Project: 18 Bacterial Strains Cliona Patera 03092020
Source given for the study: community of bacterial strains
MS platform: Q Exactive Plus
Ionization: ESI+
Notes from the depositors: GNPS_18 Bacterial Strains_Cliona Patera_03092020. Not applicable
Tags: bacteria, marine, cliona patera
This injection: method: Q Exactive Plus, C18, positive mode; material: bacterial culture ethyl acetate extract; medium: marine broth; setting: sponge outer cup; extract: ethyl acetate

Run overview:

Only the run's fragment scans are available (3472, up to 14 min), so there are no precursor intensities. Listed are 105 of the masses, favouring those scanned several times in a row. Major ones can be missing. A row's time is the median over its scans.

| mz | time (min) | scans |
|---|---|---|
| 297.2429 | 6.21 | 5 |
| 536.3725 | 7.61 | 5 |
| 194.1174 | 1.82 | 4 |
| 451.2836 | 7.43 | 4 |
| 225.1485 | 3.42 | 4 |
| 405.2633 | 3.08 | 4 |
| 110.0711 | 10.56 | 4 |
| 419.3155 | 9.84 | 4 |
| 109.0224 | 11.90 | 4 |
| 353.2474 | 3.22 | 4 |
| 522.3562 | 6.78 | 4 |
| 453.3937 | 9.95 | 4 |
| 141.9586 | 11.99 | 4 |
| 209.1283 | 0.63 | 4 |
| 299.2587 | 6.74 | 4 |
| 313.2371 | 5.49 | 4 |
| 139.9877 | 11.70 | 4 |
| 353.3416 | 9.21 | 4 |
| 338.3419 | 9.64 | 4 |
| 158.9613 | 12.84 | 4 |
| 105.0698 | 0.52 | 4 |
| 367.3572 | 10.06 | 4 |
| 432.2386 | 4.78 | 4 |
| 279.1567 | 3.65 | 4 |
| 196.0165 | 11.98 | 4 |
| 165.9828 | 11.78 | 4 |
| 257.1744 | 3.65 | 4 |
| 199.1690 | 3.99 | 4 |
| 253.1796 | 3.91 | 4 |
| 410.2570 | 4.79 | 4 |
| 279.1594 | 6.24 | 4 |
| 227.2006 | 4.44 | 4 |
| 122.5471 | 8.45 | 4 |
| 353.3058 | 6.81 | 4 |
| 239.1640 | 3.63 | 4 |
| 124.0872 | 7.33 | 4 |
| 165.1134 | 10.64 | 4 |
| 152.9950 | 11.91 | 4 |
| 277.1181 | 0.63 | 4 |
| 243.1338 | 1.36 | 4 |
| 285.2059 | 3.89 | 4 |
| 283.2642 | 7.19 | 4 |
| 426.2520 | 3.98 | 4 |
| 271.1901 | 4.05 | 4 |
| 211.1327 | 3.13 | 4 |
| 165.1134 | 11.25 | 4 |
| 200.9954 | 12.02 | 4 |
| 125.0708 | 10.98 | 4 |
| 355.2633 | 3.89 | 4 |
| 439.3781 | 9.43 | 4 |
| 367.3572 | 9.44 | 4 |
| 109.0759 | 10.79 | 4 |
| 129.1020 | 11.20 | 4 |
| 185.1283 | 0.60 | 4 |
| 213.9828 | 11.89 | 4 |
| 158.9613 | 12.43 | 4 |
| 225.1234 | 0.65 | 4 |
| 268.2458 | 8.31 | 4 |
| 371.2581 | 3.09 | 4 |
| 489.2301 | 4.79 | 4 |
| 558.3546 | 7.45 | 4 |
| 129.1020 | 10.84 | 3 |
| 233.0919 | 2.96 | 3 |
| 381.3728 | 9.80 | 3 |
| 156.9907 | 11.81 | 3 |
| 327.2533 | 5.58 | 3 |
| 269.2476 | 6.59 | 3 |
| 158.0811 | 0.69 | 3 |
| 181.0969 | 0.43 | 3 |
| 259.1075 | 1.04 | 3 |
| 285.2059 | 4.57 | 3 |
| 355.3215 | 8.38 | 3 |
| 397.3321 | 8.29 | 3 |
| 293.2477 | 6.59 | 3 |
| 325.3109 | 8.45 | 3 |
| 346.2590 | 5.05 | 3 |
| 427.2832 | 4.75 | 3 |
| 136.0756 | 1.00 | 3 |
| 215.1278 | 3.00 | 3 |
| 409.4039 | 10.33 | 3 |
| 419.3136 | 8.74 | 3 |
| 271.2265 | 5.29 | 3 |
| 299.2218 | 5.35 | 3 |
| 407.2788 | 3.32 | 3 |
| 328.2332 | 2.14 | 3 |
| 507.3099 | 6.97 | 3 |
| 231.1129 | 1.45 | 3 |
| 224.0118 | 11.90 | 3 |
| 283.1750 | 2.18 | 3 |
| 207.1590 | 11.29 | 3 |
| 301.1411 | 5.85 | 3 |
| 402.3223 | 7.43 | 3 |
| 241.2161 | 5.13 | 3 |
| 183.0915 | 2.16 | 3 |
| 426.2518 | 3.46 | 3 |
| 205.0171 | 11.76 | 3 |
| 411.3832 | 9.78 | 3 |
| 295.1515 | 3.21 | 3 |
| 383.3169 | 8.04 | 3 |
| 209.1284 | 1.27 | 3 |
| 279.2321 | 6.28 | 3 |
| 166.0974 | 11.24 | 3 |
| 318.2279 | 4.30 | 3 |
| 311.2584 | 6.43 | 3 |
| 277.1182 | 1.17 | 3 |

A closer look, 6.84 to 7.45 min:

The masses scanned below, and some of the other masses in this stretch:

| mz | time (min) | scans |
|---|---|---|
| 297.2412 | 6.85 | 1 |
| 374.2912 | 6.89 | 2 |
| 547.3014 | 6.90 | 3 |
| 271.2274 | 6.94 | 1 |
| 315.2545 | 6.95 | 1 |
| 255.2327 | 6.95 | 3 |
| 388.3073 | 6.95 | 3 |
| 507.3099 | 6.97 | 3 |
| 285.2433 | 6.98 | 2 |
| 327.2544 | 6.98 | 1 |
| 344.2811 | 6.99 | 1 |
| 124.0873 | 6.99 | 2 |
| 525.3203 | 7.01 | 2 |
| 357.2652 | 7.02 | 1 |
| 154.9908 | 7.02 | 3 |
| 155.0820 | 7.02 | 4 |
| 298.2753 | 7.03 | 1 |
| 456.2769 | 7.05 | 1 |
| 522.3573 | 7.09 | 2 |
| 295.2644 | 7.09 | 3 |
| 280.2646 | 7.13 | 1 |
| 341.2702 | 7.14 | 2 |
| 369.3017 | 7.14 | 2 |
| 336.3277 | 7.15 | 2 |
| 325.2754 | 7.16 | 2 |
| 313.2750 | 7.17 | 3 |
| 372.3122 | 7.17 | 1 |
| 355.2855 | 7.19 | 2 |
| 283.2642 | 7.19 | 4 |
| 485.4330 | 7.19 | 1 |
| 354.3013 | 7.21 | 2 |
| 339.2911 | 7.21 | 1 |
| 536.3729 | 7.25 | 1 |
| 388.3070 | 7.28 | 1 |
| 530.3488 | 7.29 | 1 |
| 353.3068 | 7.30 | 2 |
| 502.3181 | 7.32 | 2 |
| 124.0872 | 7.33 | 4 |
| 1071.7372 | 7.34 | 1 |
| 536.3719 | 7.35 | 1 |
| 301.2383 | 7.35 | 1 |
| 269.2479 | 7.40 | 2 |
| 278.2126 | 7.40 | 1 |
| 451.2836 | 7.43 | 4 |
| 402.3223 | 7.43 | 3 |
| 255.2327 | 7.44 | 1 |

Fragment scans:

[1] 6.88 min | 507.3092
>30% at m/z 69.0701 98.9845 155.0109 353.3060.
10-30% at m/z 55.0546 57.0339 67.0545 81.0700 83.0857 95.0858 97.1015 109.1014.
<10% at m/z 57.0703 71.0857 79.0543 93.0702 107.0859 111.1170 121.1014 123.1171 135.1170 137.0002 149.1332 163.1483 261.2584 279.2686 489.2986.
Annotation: Best ion formula, uncertain: C30H44NaO5+. Another ion of the same compound would help confirm this. Confidence 0.67.
Assigned peaks:
489.2986 = C30H42NaO4+ (loss of H2O)
353.3060 = C22H41O3+
279.2686 = C19H35O+
261.2584 = C19H33+
149.1332 = C11H17+
135.1170 = C10H15+
123.1171 = C9H15+
111.1170 = C8H15+
109.1014 = C8H13+
107.0859 = C8H11+
97.1015 = C7H13+
95.0858 = C7H11+
93.0702 = C7H9+
83.0857 = C6H11+
81.0700 = C6H9+
79.0543 = C6H7+
71.0857 = C5H11+
69.0701 = C5H9+
67.0545 = C5H7+
57.0703 = C4H9+
57.0339 = C3H5O+
55.0546 = C4H7+

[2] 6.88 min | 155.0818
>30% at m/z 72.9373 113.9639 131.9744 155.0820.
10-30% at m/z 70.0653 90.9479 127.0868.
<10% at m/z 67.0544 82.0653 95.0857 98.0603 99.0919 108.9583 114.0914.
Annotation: Composition C7H11N2O2+; not identified further. Some main peaks are unassigned, so the spectrum may be mixed.

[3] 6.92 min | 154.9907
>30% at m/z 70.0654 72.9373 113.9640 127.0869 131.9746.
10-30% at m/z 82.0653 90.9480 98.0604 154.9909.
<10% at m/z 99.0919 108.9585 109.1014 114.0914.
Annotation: Likely iron adduct ion: FeC4H7N2O+. Confidence 0.95.

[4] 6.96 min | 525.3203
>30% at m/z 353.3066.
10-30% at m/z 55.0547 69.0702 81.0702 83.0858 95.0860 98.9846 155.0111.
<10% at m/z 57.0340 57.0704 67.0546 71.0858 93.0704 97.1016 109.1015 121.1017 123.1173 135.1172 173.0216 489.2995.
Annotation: A weak lead: LPG 19:1, C25H49O9P, [M+H]+. Confidence 0.60.
Assigned peaks:
353.3066 = C22H41O3+
173.0216 = C3H10O6P+
155.0111 = C3H8O5P+
135.1172 = C10H15+
109.1015 = C8H13+
98.9846 = H4O4P+
97.1016 = C7H13+
95.0860 = C7H11+
93.0704 = C7H9+
83.0858 = C6H11+
81.0702 = C6H9+
69.0702 = C5H9+
67.0546 = C5H7+
57.0704 = C4H9+
57.0340 = C3H5O+
55.0547 = C4H7+

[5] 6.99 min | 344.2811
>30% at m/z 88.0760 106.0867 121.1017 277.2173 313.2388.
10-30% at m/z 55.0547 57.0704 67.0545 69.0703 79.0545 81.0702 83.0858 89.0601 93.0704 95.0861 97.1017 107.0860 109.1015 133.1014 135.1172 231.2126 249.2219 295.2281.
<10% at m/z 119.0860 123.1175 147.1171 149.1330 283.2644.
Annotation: Composition C19H38NO4+; not identified further. Confidence 1.00.
Assigned peaks:
313.2388 = C18H33O4+ (loss of CH5N)
295.2281 = C18H31O3+
283.2644 = C18H35O2+ (loss of CH3NO2)
277.2173 = C18H29O2+
249.2219 = C17H29O+
149.1330 = C11H17+
147.1171 = C11H15+
135.1172 = C10H15+
133.1014 = C10H13+
123.1175 = C9H15+
119.0860 = C9H11+
109.1015 = C8H13+
107.0860 = C8H11+
97.1017 = C7H13+
95.0861 = C7H11+
93.0704 = C7H9+
83.0858 = C6H11+
81.0702 = C6H9+
79.0545 = C6H7+
69.0703 = C5H9+
67.0545 = C5H7+
57.0704 = C4H9+
55.0547 = C4H7+

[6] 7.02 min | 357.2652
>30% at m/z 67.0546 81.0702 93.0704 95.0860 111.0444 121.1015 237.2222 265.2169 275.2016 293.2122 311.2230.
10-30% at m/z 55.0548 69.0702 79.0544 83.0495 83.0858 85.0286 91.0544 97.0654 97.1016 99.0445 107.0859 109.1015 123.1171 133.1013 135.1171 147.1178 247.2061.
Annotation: Likely formula C20H36O5 ([M+H]+, ion C20H37O5+). Confidence 0.93.
Assigned peaks:
311.2230 = C18H31O4+ (loss of C2H6O)
293.2122 = C18H29O3+
275.2016 = C18H27O2+
265.2169 = C17H29O2+ (loss of C3H8O3)
247.2061 = C17H27O+
237.2222 = C16H29O+
147.1178 = C11H15+
135.1171 = C10H15+
133.1013 = C10H13+
123.1171 = C9H15+
111.0444 = C6H7O2+
109.1015 = C8H13+
107.0859 = C8H11+
99.0445 = C5H7O2+
97.1016 = C7H13+
97.0654 = C6H9O+
95.0860 = C7H11+
93.0704 = C7H9+
91.0544 = C7H7+
85.0286 = C4H5O2+
83.0858 = C6H11+
83.0495 = C5H7O+
81.0702 = C6H9+
79.0544 = C6H7+
69.0702 = C5H9+
67.0546 = C5H7+
55.0548 = C4H7+

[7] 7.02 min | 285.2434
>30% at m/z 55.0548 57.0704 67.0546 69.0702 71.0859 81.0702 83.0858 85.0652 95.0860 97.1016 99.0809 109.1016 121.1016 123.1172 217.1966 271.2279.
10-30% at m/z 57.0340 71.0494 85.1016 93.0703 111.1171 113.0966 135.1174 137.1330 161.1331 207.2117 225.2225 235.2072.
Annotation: Composition C17H33O3+; not identified further. Confidence 1.00.
Assigned peaks:
271.2279 = C16H31O3+ (loss of CH2)
225.2225 = C15H29O+ (loss of C2H4O2)
207.2117 = C15H27+ (loss of C2H6O3)
137.1330 = C10H17+
135.1174 = C10H15+
123.1172 = C9H15+
113.0966 = C7H13O+
111.1171 = C8H15+
109.1016 = C8H13+
99.0809 = C6H11O+
97.1016 = C7H13+
95.0860 = C7H11+
93.0703 = C7H9+
85.1016 = C6H13+
85.0652 = C5H9O+
83.0858 = C6H11+
81.0702 = C6H9+
71.0859 = C5H11+
71.0494 = C4H7O+
69.0702 = C5H9+
67.0546 = C5H7+
57.0704 = C4H9+
57.0340 = C3H5O+
55.0548 = C4H7+

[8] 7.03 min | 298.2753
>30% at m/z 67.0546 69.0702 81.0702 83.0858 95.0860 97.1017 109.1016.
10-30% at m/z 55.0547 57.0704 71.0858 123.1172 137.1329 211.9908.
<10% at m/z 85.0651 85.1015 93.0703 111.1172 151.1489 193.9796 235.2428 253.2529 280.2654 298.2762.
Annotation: Composition C18H36NO2+; not identified further. Confidence 1.00.
Assigned peaks:
298.2762 = precursor
253.2529 = C17H33O+ (loss of CH3NO)
235.2428 = C17H31+ (loss of CH5NO2)
151.1489 = C11H19+
137.1329 = C10H17+
123.1172 = C9H15+
111.1172 = C8H15+
109.1016 = C8H13+
97.1017 = C7H13+
95.0860 = C7H11+
83.0858 = C6H11+
81.0702 = C6H9+
71.0858 = C5H11+
69.0702 = C5H9+
67.0546 = C5H7+
57.0704 = C4H9+
55.0547 = C4H7+

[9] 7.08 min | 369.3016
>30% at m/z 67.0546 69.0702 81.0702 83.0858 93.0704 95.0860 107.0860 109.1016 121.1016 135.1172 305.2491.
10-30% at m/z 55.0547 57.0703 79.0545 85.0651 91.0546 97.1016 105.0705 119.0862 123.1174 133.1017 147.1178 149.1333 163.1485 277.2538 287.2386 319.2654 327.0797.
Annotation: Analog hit: MG 18:3 | [M+H]+ | delta +16.0313 | +CH4. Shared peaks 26, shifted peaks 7. Formula C22H40O4, [M+H]+. The formula is firmer than the structure.
Assigned peaks:
277.2538 = C19H33O+ (loss of C3H8O3)
163.1485 = C12H19+
149.1333 = C11H17+
147.1178 = C11H15+
135.1172 = C10H15+
133.1017 = C10H13+
123.1174 = C9H15+
119.0862 = C9H11+
109.1016 = C8H13+
107.0860 = C8H11+
105.0705 = C8H9+
97.1016 = C7H13+
95.0860 = C7H11+
93.0704 = C7H9+
91.0546 = C7H7+
85.0651 = C5H9O+
83.0858 = C6H11+
81.0702 = C6H9+
79.0545 = C6H7+
69.0702 = C5H9+
67.0546 = C5H7+
57.0703 = C4H9+
55.0547 = C4H7+

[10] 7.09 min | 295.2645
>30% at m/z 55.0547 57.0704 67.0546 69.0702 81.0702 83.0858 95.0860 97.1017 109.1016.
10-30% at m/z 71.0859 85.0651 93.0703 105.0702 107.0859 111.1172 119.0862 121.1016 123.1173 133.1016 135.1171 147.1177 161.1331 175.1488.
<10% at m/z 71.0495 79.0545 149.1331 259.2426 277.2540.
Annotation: Composition C19H35O2+; not identified further. Confidence 1.00. Class: Fatty Acyls.
Assigned peaks:
277.2540 = C19H33O+ (loss of H2O)
259.2426 = C19H31+ (loss of 2 H2O)
161.1331 = C12H17+
149.1331 = C11H17+
147.1177 = C11H15+
135.1171 = C10H15+
133.1016 = C10H13+
123.1173 = C9H15+
119.0862 = C9H11+
111.1172 = C8H15+
109.1016 = C8H13+
107.0859 = C8H11+
105.0702 = C8H9+
97.1017 = C7H13+
95.0860 = C7H11+
93.0703 = C7H9+
85.0651 = C5H9O+
83.0858 = C6H11+
81.0702 = C6H9+
79.0545 = C6H7+
71.0859 = C5H11+
71.0495 = C4H7O+
69.0702 = C5H9+
67.0546 = C5H7+
57.0704 = C4H9+
55.0547 = C4H7+

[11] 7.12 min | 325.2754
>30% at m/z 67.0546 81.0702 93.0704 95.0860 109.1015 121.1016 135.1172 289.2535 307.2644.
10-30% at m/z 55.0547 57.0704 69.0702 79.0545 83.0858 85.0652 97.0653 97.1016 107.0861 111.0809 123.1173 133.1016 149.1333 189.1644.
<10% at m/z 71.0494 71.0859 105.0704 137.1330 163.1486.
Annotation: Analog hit: FA 16:1 | [M+H-H2O]+ | delta +88.0524 | +C4H8O2. 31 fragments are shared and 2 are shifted. That gives C20H37O3+. The formula is firmer than the structure.
Assigned peaks:
307.2644 = C20H35O2+ (loss of H2O)
163.1486 = C12H19+
149.1333 = C11H17+
137.1330 = C10H17+
135.1172 = C10H15+
133.1016 = C10H13+
123.1173 = C9H15+
111.0809 = C7H11O+
109.1015 = C8H13+
107.0861 = C8H11+
105.0704 = C8H9+
97.1016 = C7H13+
97.0653 = C6H9O+
95.0860 = C7H11+
93.0704 = C7H9+
85.0652 = C5H9O+
83.0858 = C6H11+
81.0702 = C6H9+
79.0545 = C6H7+
71.0859 = C5H11+
71.0494 = C4H7O+
69.0702 = C5H9+
67.0546 = C5H7+
57.0704 = C4H9+
55.0547 = C4H7+

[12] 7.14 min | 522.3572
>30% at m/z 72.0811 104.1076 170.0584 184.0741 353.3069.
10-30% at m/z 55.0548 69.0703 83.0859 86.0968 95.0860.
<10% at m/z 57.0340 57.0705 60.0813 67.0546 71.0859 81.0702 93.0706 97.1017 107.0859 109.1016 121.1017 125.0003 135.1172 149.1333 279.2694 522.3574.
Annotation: Fragments are those of a lysophosphatidylcholine. Mass fits LPC 18:1, C26H52NO7P, as [M+H]+.
Assigned peaks:
522.3574 = precursor
353.3069 = C22H41O3+
184.0741 = C5H15NO4P+
170.0584 = C4H13NO4P+
125.0003 = C2H6O4P+
109.1016 = C8H13+
107.0859 = C8H11+
104.1076 = C5H14NO+
97.1017 = C7H13+
95.0860 = C7H11+
86.0968 = C5H12N+
83.0859 = C6H11+
81.0702 = C6H9+
72.0811 = C4H10N+
71.0859 = C5H11+
69.0703 = C5H9+
67.0546 = C5H7+
60.0813 = C3H10N+
57.0705 = C4H9+
57.0340 = C3H5O+
55.0548 = C4H7+

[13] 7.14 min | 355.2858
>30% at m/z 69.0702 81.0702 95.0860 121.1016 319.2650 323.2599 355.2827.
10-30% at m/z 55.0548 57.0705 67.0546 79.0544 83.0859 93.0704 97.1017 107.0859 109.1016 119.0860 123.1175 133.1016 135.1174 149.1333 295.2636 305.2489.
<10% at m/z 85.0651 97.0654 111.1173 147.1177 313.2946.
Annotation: Composition C21H39O4+; not identified further. Confidence 1.00.
Assigned peaks:
355.2827 = precursor
323.2599 = C20H35O3+ (loss of CH4O)
319.2650 = C21H35O2+ (loss of 2 H2O)
305.2489 = C20H33O2+
295.2636 = C19H35O2+ (loss of C2H4O2)
149.1333 = C11H17+
147.1177 = C11H15+
135.1174 = C10H15+
133.1016 = C10H13+
123.1175 = C9H15+
119.0860 = C9H11+
111.1173 = C8H15+
109.1016 = C8H13+
107.0859 = C8H11+
97.1017 = C7H13+
97.0654 = C6H9O+
95.0860 = C7H11+
93.0704 = C7H9+
85.0651 = C5H9O+
83.0859 = C6H11+
81.0702 = C6H9+
79.0544 = C6H7+
69.0702 = C5H9+
67.0546 = C5H7+
57.0705 = C4H9+
55.0548 = C4H7+
Chance of each structure for C21H40O5 [M+H-H2O]+:
11-hydroxyhenicosanedioic acid, O=C(O)CCCCCCCCCC(O)CCCCCCCCCC(=O)O 11%
none of these 89%

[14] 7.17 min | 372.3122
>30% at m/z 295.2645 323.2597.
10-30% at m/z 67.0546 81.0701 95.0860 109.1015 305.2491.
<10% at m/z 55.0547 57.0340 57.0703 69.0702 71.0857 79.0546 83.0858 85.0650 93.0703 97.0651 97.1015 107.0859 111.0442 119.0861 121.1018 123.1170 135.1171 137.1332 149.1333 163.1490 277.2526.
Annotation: Likely formula C21H38O4 ([M+NH4]+, ion C21H42NO4+). Confidence 0.98.
Assigned peaks:
323.2597 = C20H35O3+
305.2491 = C20H33O2+
295.2645 = C19H35O2+ (loss of C2H7NO2)
277.2526 = C19H33O+
135.1171 = C10H15+
123.1170 = C9H15+
109.1015 = C8H13+
107.0859 = C8H11+
97.1015 = C7H13+
95.0860 = C7H11+
93.0703 = C7H9+
85.0650 = C5H9O+
83.0858 = C6H11+
81.0701 = C6H9+
71.0857 = C5H11+
69.0702 = C5H9+
67.0546 = C5H7+
57.0703 = C4H9+
57.0340 = C3H5O+
55.0547 = C4H7+

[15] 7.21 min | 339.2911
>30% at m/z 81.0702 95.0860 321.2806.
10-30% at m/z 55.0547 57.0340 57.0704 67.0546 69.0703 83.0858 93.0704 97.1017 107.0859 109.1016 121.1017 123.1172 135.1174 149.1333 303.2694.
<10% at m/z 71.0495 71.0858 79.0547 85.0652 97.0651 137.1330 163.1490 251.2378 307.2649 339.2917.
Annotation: Composition C21H39O3+; not identified further. Confidence 1.00. Class: Fatty Acyls.
Assigned peaks:
339.2917 = precursor
321.2806 = C21H37O2+ (loss of H2O)
307.2649 = C20H35O2+ (loss of CH4O)
303.2694 = C21H35O+ (loss of 2 H2O)
251.2378 = C17H31O+ (loss of C4H8O2)
163.1490 = C12H19+
149.1333 = C11H17+
137.1330 = C10H17+
135.1174 = C10H15+
123.1172 = C9H15+
109.1016 = C8H13+
107.0859 = C8H11+
97.1017 = C7H13+
97.0651 = C6H9O+
95.0860 = C7H11+
93.0704 = C7H9+
85.0652 = C5H9O+
83.0858 = C6H11+
81.0702 = C6H9+
79.0547 = C6H7+
71.0858 = C5H11+
71.0495 = C4H7O+
69.0703 = C5H9+
67.0546 = C5H7+
57.0704 = C4H9+
57.0340 = C3H5O+
55.0547 = C4H7+

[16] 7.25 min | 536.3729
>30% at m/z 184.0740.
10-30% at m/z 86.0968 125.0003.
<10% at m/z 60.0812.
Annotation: lysophosphatidylcholine; LPC 19:1; C27H54NO7P; [M+H]+.
Assigned peaks:
184.0740 = C5H15NO4P+
125.0003 = C2H6O4P+
86.0968 = C5H12N+
60.0812 = C3H10N+

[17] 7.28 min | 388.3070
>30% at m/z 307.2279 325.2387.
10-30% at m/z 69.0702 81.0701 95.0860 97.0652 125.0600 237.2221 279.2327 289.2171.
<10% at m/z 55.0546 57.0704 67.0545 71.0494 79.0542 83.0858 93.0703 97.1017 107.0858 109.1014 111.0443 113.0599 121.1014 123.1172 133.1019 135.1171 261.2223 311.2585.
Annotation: Likely formula C21H38O5 ([M+NH4]+, ion C21H42NO5+). Confidence 0.96.
Assigned peaks:
325.2387 = C19H33O4+
311.2585 = C19H35O3+ (loss of C2H7NO2)
307.2279 = C19H31O3+
289.2171 = C19H29O2+
279.2327 = C18H31O2+
237.2221 = C16H29O+
135.1171 = C10H15+
133.1019 = C10H13+
125.0600 = C7H9O2+
113.0599 = C6H9O2+
109.1014 = C8H13+
107.0858 = C8H11+
97.1017 = C7H13+
97.0652 = C6H9O+
95.0860 = C7H11+
93.0703 = C7H9+
83.0858 = C6H11+
81.0701 = C6H9+
79.0542 = C6H7+
71.0494 = C4H7O+
69.0702 = C5H9+
67.0545 = C5H7+
57.0704 = C4H9+
55.0546 = C4H7+

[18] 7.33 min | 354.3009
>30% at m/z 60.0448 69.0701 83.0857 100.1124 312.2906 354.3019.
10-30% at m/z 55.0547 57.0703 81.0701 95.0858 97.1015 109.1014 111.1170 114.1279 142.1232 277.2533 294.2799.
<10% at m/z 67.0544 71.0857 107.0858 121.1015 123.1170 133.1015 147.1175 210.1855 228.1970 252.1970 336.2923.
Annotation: Likely formula C21H39NO3 ([M+H]+, ion C21H40NO3+). Confidence 0.71.
Assigned peaks:
354.3019 = precursor
312.2906 = C19H38NO2+ (loss of C2H2O)
294.2799 = C19H36NO+ (loss of C2H4O2)
277.2533 = C19H33O+ (loss of C2H7NO2)
252.1970 = C15H26NO2+
228.1970 = C13H26NO2+
210.1855 = C13H24NO+
147.1175 = C11H15+
142.1232 = C8H16NO+
133.1015 = C10H13+
123.1170 = C9H15+
114.1279 = C7H16N+
111.1170 = C8H15+
109.1014 = C8H13+
107.0858 = C8H11+
100.1124 = C6H14N+
97.1015 = C7H13+
95.0858 = C7H11+
83.0857 = C6H11+
81.0701 = C6H9+
71.0857 = C5H11+
69.0701 = C5H9+
67.0544 = C5H7+
60.0448 = C2H6NO+
57.0703 = C4H9+
55.0547 = C4H7+

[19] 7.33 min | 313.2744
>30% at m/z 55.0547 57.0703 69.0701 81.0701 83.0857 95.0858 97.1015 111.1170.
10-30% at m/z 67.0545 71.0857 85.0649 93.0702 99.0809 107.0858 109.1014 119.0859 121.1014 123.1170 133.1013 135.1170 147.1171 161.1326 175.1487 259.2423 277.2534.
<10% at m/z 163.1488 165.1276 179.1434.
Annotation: Composition C19H37O3+; not identified further. Confidence 1.00. Class: Fatty Acyls.
Assigned peaks:
277.2534 = C19H33O+ (loss of 2 H2O)
259.2423 = C19H31+ (loss of 3 H2O)
165.1276 = C11H17O+
163.1488 = C12H19+
161.1326 = C12H17+
147.1171 = C11H15+
135.1170 = C10H15+
133.1013 = C10H13+
123.1170 = C9H15+
119.0859 = C9H11+
111.1170 = C8H15+
109.1014 = C8H13+
107.0858 = C8H11+
99.0809 = C6H11O+
97.1015 = C7H13+
95.0858 = C7H11+
93.0702 = C7H9+
85.0649 = C5H9O+
83.0857 = C6H11+
81.0701 = C6H9+
71.0857 = C5H11+
69.0701 = C5H9+
67.0545 = C5H7+
57.0703 = C4H9+
55.0547 = C4H7+

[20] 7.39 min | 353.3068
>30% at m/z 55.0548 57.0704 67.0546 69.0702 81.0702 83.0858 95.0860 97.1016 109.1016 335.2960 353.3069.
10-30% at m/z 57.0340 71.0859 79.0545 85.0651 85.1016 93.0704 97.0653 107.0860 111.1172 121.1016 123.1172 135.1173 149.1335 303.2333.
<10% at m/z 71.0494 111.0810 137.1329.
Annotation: Composition C22H41O3+; not identified further. Confidence 1.00.
Assigned peaks:
353.3069 = precursor
335.2960 = C22H39O2+ (loss of H2O)
149.1335 = C11H17+
137.1329 = C10H17+
135.1173 = C10H15+
123.1172 = C9H15+
111.1172 = C8H15+
111.0810 = C7H11O+
109.1016 = C8H13+
107.0860 = C8H11+
97.1016 = C7H13+
97.0653 = C6H9O+
95.0860 = C7H11+
93.0704 = C7H9+
85.1016 = C6H13+
85.0651 = C5H9O+
83.0858 = C6H11+
81.0702 = C6H9+
79.0545 = C6H7+
71.0859 = C5H11+
71.0494 = C4H7O+
69.0702 = C5H9+
67.0546 = C5H7+
57.0704 = C4H9+
57.0340 = C3H5O+
55.0548 = C4H7+

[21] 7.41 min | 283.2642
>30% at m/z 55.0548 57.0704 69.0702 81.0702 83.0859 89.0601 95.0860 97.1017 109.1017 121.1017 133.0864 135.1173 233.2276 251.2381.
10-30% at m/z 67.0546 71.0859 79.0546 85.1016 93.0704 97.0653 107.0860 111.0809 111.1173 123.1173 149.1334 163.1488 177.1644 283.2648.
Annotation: Likely formula C18H34O2 ([M+H]+, ion C18H35O2+). Confidence 0.80.
Assigned peaks:
283.2648 = precursor
251.2381 = C17H31O+ (loss of CH4O)
233.2276 = C17H29+
149.1334 = C11H17+
135.1173 = C10H15+
123.1173 = C9H15+
111.1173 = C8H15+
111.0809 = C7H11O+
109.1017 = C8H13+
107.0860 = C8H11+
97.1017 = C7H13+
97.0653 = C6H9O+
95.0860 = C7H11+
93.0704 = C7H9+
85.1016 = C6H13+
83.0859 = C6H11+
81.0702 = C6H9+
79.0546 = C6H7+
71.0859 = C5H11+
69.0702 = C5H9+
67.0546 = C5H7+
57.0704 = C4H9+
55.0548 = C4H7+

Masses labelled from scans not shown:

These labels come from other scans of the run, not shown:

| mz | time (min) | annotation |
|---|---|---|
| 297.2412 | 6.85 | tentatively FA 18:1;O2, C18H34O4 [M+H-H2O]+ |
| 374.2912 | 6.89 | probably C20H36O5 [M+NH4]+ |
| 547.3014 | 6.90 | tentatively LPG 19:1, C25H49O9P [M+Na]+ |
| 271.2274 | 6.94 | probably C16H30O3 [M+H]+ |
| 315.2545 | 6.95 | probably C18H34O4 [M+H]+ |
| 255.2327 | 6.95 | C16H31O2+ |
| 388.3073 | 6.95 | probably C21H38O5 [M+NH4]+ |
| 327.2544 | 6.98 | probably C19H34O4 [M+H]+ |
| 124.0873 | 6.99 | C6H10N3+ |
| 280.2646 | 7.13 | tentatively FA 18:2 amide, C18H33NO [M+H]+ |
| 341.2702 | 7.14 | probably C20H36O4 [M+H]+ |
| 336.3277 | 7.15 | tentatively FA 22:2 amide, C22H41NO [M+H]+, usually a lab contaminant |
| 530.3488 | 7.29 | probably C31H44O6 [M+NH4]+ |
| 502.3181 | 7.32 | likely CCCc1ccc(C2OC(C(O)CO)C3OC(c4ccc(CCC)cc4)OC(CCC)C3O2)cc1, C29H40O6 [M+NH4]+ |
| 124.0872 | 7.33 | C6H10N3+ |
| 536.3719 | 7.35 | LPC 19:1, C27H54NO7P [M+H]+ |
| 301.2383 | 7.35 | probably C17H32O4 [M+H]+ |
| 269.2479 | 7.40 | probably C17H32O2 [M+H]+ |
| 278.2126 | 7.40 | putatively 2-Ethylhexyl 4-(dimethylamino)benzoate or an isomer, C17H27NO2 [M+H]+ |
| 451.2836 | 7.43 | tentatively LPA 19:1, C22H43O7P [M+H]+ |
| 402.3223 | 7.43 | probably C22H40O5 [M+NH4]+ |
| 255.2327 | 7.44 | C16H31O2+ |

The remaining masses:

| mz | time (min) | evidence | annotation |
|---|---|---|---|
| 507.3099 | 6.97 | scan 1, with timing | tentatively C30H44NaO5+, though it may just be [M+H-H2O]+ of the molecule that gives 525.3203 (tentatively LPG 19:1) |
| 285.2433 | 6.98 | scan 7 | C17H33O3+ |
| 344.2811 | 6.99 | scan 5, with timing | probably [M+NH4]+ of the molecule that gives 327.2544 (C19H34O4) |
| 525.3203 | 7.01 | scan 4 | tentatively LPG 19:1, C25H49O9P [M+H]+ |
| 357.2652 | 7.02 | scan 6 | probably C20H36O5 [M+H]+ |
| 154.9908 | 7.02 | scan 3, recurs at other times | probably an iron adduct ion (perhaps background, or a peak's tail) |
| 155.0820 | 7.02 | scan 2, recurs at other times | probably C7H11N2O2+ (the spectrum may be mixed) (perhaps background, or a peak's tail) |
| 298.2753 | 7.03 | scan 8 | C18H36NO2+ |
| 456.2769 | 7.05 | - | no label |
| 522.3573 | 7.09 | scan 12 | LPC 18:1, C26H52NO7P [M+H]+ |
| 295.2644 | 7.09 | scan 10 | C19H35O2+ |
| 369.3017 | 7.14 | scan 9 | probably C22H40O4 [M+H]+ |
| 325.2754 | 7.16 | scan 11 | C20H37O3+ |
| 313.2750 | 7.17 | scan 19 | C19H37O3+ |
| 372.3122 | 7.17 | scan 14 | probably C21H38O4 [M+NH4]+ |
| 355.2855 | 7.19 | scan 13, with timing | probably [M+H]+ of the molecule that gives 372.3122 (C21H38O4) |
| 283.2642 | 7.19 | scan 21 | probably C18H34O2 [M+H]+ |
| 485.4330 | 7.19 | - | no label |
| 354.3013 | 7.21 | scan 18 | probably C21H39NO3 [M+H]+ |
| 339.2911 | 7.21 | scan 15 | C21H39O3+ |
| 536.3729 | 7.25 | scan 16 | LPC 19:1, C27H54NO7P [M+H]+ |
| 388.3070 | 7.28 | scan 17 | probably C21H38O5 [M+NH4]+ |
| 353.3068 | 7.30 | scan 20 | C22H41O3+ |
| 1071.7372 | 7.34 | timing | probably [2M+H]+ of the molecule that gives 536.3719 (LPC 19:1) |

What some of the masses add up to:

- At 6.98 min, 2 masses probably come from one molecule, C19H34O4: 327.2544 [M+H]+ and 344.2811 [M+NH4]+.
- At 7.17 min, 2 masses probably come from one molecule, C21H38O4: 372.3122 [M+NH4]+ and 355.2855 [M+H]+.
- At 7.35 min, 2 masses probably come from one molecule, LPC 19:1 (C27H54NO7P): 536.3719 [M+H]+ and 1071.7372 [2M+H]+.